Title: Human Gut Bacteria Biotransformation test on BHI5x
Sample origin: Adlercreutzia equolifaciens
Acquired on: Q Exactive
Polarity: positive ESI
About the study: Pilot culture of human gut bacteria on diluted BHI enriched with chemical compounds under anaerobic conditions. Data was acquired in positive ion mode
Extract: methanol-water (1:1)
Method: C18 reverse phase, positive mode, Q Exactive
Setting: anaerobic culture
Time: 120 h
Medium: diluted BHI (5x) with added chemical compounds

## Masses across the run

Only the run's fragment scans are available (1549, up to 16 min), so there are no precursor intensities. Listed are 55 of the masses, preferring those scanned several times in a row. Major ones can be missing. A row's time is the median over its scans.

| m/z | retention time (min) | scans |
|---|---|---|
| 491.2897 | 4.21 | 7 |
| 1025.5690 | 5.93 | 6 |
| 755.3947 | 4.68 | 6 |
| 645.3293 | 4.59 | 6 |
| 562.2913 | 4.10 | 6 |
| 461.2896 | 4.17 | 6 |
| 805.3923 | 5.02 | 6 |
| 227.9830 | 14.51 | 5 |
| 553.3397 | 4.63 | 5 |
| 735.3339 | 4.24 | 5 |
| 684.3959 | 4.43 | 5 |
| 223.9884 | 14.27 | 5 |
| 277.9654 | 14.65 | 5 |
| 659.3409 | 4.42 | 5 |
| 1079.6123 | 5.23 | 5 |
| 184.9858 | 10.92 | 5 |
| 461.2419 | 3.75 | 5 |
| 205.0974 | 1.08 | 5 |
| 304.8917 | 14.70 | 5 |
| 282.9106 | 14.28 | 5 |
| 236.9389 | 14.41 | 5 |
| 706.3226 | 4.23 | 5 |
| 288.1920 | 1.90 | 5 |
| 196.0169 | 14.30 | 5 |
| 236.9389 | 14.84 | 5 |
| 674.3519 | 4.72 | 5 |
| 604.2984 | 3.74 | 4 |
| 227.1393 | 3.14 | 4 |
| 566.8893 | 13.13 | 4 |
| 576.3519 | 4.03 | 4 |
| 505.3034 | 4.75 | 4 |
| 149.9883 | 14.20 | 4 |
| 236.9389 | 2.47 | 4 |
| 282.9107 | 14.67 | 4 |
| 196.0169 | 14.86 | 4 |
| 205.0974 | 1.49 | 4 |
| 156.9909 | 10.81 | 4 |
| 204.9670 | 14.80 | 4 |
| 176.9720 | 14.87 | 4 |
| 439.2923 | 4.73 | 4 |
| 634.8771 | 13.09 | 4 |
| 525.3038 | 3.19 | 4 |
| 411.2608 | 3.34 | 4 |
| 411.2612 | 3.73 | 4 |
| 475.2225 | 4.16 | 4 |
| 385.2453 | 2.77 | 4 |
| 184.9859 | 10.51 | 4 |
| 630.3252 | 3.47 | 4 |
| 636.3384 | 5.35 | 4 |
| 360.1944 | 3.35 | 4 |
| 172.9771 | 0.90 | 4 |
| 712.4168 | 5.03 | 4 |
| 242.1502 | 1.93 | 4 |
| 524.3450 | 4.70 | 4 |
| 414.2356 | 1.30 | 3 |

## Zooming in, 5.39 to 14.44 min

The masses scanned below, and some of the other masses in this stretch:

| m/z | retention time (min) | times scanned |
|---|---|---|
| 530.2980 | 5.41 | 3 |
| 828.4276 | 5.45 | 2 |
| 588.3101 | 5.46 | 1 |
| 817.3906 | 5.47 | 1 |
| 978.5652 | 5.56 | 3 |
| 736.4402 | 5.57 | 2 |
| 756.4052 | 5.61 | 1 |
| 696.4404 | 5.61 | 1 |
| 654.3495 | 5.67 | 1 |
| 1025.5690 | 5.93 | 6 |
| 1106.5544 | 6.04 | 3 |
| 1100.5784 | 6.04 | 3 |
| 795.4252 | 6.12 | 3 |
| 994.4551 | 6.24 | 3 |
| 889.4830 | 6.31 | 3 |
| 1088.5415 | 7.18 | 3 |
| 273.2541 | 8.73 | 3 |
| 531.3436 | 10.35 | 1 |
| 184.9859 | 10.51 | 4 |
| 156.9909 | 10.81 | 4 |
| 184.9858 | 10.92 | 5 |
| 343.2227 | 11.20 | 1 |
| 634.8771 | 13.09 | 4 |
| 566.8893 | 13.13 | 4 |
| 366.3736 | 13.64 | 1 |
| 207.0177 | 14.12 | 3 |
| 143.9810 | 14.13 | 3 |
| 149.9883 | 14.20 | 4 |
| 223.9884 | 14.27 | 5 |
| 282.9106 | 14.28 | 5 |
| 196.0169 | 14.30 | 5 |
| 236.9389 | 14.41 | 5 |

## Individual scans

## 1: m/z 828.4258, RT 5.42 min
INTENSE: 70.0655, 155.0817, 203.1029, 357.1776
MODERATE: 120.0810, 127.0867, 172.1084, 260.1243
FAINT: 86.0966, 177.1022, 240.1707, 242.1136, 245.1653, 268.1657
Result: Ion C39H58N9O11+, likely [M+H]+ of C39H57N9O11; structure open. Estimated probability 0.83.
Peak assignments:
m/z 70.0655 C4H8N+
m/z 86.0966 C5H12N+
m/z 120.0810 C8H10N+
m/z 127.0867 C6H11N2O+
m/z 155.0817 C7H11N2O2+
m/z 172.1084 C7H14N3O2+
m/z 177.1022 C10H13N2O+
m/z 203.1029 C8H15N2O4+
m/z 240.1707 C12H22N3O2+
m/z 242.1136 C10H16N3O4+
m/z 245.1653 C15H21N2O+
m/z 260.1243 C10H18N3O5+
m/z 268.1657 C13H22N3O3+
m/z 357.1776 C15H25N4O6+

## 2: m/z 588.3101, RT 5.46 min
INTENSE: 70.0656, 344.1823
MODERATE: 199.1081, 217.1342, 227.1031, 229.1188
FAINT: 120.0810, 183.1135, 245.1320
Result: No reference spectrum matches. No formula scored well. Low-mass fragments fit 120.0810 C8H10N+, 70.0656 C4H8N+. Commonly read as 70.0656 (proline immonium), though other structures fit.

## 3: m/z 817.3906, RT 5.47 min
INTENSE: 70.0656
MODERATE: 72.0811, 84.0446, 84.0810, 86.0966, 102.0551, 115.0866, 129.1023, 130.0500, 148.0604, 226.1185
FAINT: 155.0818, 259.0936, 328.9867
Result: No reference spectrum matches. No formula scored well. Low-mass fragments fit 155.0818 C7H11N2O2+, 148.0604 C5H10NO4+, 130.0500 C5H8NO3+, 129.1023 C6H13N2O+, 115.0866 C5H11N2O+, 102.0551 C4H8NO2+, 86.0966 C5H12N+, 84.0810 C5H10N+, 84.0446 C4H6NO+, 72.0811 C4H10N+, 70.0656 C4H8N+. Commonly read as 86.0966 (leucine or isoleucine immonium), 84.0446 (glutamate or glutamine fragment), 70.0656 (proline immonium), though other structures fit.

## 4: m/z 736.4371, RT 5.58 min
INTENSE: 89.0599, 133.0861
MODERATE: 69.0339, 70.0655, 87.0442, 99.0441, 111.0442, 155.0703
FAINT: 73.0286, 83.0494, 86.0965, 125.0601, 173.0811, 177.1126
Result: Ion C32H66NO17+, likely [M+NH4]+ of C32H62O17; structure open. Estimated probability 0.87.
Peak assignments:
m/z 69.0339 C4H5O+
m/z 73.0286 C3H5O2+
m/z 83.0494 C5H7O+
m/z 87.0442 C4H7O2+
m/z 89.0599 C4H9O2+
m/z 99.0441 C5H7O2+
m/z 111.0442 C6H7O2+
m/z 125.0601 C7H9O2+
m/z 133.0861 C6H13O3+
m/z 155.0703 C8H11O3+
m/z 173.0811 C8H13O4+
m/z 177.1126 C8H17O4+
Structure candidates for C32H62O17 [M+NH4]+, most likely first:
OCCOCCOCCOCCOCCOCCOCCOC1COC2C(OCCOCCOCCOCCOCCOCCO)COC12 (in silico), p=12%
other, p=88%

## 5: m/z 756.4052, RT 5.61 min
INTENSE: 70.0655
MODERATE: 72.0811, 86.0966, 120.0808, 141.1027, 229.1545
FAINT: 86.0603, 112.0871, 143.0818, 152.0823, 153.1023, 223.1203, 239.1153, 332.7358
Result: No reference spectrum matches. No formula scored well. Low-mass fragments fit 153.1023 C8H13N2O+, 152.0823 C7H10N3O+, 143.0818 C6H11N2O2+, 141.1027 C7H13N2O+, 120.0808 C8H10N+, 112.0871 C5H10N3+, 86.0966 C5H12N+, 86.0603 C4H8NO+, 72.0811 C4H10N+, 70.0655 C4H8N+. Commonly read as 120.0808 (phenylalanine immonium), 70.0655 (proline immonium), though other structures fit.

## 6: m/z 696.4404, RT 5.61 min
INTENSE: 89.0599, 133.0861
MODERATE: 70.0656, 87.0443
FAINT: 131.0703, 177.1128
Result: [M+NH4]+ of C30H62O16, probably HO-PEG15-OH, OCCOCCOCCOCCOCCOCCOCCOCCOCCOCCOCCOCCOCCOCCOCCO. Estimated probability 0.88. Class: Organooxygen compounds.
Peak assignments:
m/z 87.0443 C4H7O2+
m/z 89.0599 C4H9O2+ from *CCOCCO
m/z 131.0703 C6H11O3+
m/z 133.0861 C6H13O3+ from *CCOCCOCCO
m/z 177.1128 C8H17O4+ from *CCOCCOCCOCCO
Structure candidates for C30H62O16 [M+NH4]+, most likely first:
HO-PEG15-OH, OCCOCCOCCOCCOCCOCCOCCOCCOCCOCCOCCOCCOCCOCCOCCO, p=88%
other, p=12%

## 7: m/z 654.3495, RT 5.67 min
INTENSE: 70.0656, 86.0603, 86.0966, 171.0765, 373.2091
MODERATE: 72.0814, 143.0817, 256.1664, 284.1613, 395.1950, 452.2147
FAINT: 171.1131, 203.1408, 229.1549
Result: Ion C29H48N7O10+, likely [M+H]+ of C29H47N7O10; structure open. Estimated probability 0.80. Class: Polypeptides.
Peak assignments:
m/z 70.0656 C4H8N+
m/z 72.0814 C4H10N+
m/z 86.0603 C4H8NO+
m/z 86.0966 C5H12N+
m/z 143.0817 C6H11N2O2+
m/z 171.0765 C7H11N2O3+
m/z 171.1131 C8H15N2O2+
m/z 229.1549 C11H21N2O3+
m/z 256.1664 C12H22N3O3+
m/z 373.2091 C16H29N4O6+
m/z 395.1950 C20H29NO7+•
m/z 452.2147 C20H30N5O7+

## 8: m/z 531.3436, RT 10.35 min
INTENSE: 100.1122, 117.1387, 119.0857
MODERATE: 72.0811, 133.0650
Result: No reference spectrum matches. Ranked ion formulas (unconfirmed): C30H47N2O6+, score 0.83. If C30H47N2O6+: assigned product ions: 133.0650 C9H9O+, 119.0857 C9H11+, 117.1387 C6H17N2+, 100.1122 C6H14N+, 72.0811 C4H10N+.

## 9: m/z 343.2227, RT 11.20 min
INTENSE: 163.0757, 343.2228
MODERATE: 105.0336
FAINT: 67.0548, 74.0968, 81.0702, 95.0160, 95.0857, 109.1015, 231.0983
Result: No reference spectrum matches. Ranked ion formulas (unconfirmed): C17H31N2O5+, score 0.58. Top candidate: [M+H]+ of C17H30N2O5. If C17H31N2O5+: fragments: 231.0983 C9H15N2O5+, 163.0757 C10H11O2+, 109.1015 C8H13+, 105.0336 C7H5O+, 95.0857 C7H11+, 81.0702 C6H9+, 74.0968 C4H12N+, 67.0548 C5H7+.

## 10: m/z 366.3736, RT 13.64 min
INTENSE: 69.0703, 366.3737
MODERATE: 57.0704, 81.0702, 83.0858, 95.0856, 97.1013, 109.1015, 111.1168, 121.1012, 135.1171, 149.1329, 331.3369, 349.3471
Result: Ion C24H48NO+, likely [M+H]+ of C24H47NO; structure open. Estimated probability 0.95. Class: Fatty Acyls.
Peak assignments:
m/z 57.0704 C4H9+
m/z 69.0703 C5H9+
m/z 81.0702 C6H9+
m/z 83.0858 C6H11+
m/z 95.0856 C7H11+
m/z 97.1013 C7H13+
m/z 109.1015 C8H13+
m/z 111.1168 C8H15+
m/z 121.1012 C9H13+
m/z 135.1171 C10H15+
m/z 149.1329 C11H17+
m/z 331.3369 C24H43+ loss of H2O + NH3
m/z 349.3471 C24H45O+ loss of NH3
m/z 366.3737 C24H48NO+ (precursor)

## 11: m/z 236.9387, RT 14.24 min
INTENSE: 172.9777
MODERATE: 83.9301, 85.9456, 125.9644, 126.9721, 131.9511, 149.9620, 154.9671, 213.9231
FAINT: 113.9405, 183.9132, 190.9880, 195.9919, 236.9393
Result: Reads as inorganic or metal-containing ion. Estimated probability 0.80.

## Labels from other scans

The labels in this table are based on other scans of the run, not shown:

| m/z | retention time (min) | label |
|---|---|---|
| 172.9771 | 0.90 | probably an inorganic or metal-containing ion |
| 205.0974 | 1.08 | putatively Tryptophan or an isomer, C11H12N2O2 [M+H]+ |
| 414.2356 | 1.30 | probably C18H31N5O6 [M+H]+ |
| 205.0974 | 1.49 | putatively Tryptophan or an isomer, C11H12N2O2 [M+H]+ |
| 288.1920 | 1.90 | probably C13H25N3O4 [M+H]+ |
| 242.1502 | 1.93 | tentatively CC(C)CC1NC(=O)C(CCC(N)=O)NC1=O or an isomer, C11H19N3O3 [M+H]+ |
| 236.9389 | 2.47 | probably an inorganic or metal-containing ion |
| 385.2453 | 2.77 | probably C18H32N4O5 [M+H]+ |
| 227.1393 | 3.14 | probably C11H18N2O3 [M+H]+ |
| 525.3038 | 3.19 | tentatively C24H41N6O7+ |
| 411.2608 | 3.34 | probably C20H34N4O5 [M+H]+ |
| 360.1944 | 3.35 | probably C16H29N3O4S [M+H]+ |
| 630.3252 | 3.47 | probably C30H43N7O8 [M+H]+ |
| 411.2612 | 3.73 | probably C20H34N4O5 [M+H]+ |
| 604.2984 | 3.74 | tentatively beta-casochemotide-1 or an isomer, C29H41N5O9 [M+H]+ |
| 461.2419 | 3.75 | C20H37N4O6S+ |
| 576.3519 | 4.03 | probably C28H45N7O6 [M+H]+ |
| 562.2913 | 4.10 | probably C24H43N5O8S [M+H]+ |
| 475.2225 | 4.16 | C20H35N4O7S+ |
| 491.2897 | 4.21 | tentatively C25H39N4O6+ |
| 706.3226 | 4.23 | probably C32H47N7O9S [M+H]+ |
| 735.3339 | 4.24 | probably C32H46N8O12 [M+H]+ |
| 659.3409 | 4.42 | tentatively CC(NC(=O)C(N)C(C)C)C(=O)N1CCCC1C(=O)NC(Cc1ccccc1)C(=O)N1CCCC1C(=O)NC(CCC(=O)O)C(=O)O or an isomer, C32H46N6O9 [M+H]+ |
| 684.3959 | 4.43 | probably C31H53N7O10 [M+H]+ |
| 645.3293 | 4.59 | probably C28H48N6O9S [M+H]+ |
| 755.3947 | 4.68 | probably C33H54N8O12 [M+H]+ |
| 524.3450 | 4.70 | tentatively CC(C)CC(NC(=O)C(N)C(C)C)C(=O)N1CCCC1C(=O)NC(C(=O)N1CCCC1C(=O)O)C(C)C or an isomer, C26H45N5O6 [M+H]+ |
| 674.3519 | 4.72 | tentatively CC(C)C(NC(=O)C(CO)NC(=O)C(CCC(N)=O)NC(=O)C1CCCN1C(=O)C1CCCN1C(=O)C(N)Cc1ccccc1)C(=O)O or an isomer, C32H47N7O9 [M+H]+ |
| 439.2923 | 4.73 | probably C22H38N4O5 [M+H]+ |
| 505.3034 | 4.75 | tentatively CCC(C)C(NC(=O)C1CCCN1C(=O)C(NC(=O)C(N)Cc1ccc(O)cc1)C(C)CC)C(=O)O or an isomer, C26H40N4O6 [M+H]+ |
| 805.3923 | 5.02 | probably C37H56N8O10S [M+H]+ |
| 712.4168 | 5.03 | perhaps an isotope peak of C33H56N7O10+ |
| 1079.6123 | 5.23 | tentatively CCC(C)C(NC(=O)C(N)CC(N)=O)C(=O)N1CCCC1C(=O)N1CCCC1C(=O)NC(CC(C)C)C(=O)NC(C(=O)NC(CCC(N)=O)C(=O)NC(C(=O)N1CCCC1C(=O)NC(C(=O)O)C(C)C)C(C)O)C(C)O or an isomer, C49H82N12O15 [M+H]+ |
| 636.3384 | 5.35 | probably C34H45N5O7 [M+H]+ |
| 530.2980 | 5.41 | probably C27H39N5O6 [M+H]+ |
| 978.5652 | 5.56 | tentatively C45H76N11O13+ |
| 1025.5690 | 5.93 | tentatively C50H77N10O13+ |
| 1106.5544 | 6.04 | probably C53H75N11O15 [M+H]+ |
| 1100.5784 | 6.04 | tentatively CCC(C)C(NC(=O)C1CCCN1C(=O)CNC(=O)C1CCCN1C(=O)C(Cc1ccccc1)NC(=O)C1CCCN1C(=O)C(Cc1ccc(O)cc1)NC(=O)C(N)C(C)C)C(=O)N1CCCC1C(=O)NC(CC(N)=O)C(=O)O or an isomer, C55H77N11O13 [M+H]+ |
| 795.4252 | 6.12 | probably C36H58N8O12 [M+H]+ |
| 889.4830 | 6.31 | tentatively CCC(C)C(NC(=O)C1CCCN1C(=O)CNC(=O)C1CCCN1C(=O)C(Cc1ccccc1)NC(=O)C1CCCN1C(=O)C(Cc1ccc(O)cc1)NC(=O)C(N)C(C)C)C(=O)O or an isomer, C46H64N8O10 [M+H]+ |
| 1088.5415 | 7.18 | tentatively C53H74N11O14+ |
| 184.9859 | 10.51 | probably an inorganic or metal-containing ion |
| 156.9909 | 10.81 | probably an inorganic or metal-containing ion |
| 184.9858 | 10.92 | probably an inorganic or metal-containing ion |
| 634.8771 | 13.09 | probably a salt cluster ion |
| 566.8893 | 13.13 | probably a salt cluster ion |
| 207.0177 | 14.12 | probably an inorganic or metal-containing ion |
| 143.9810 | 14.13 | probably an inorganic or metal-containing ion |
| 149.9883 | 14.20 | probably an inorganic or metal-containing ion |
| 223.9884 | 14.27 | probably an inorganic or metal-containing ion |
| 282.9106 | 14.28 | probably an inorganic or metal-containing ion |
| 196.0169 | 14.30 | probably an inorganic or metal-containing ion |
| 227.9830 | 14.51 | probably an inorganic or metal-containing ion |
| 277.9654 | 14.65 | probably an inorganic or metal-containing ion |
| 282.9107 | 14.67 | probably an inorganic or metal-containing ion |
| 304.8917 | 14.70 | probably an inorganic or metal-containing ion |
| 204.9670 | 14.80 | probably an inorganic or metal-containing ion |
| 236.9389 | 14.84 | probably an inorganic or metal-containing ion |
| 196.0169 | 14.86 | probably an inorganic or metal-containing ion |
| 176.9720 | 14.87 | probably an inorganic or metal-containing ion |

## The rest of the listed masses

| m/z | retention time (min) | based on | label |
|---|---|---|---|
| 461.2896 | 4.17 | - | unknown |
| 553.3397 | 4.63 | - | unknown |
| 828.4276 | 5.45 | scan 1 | probably C39H57N9O11 [M+H]+ |
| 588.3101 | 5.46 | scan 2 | unknown |
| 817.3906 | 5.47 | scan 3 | unknown |
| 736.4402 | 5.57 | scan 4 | probably C32H62O17 [M+NH4]+ |
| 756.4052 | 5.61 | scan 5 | unknown |
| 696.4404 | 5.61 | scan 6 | likely HO-PEG15-OH, C30H62O16 [M+NH4]+, usually a lab contaminant |
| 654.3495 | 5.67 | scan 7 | probably C29H47N7O10 [M+H]+ |
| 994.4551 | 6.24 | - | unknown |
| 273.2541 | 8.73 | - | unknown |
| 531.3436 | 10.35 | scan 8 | unknown |
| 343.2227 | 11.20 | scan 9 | unknown |
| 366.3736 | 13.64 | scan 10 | probably C24H47NO [M+H]+ |
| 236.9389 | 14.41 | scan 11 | probably an inorganic or metal-containing ion |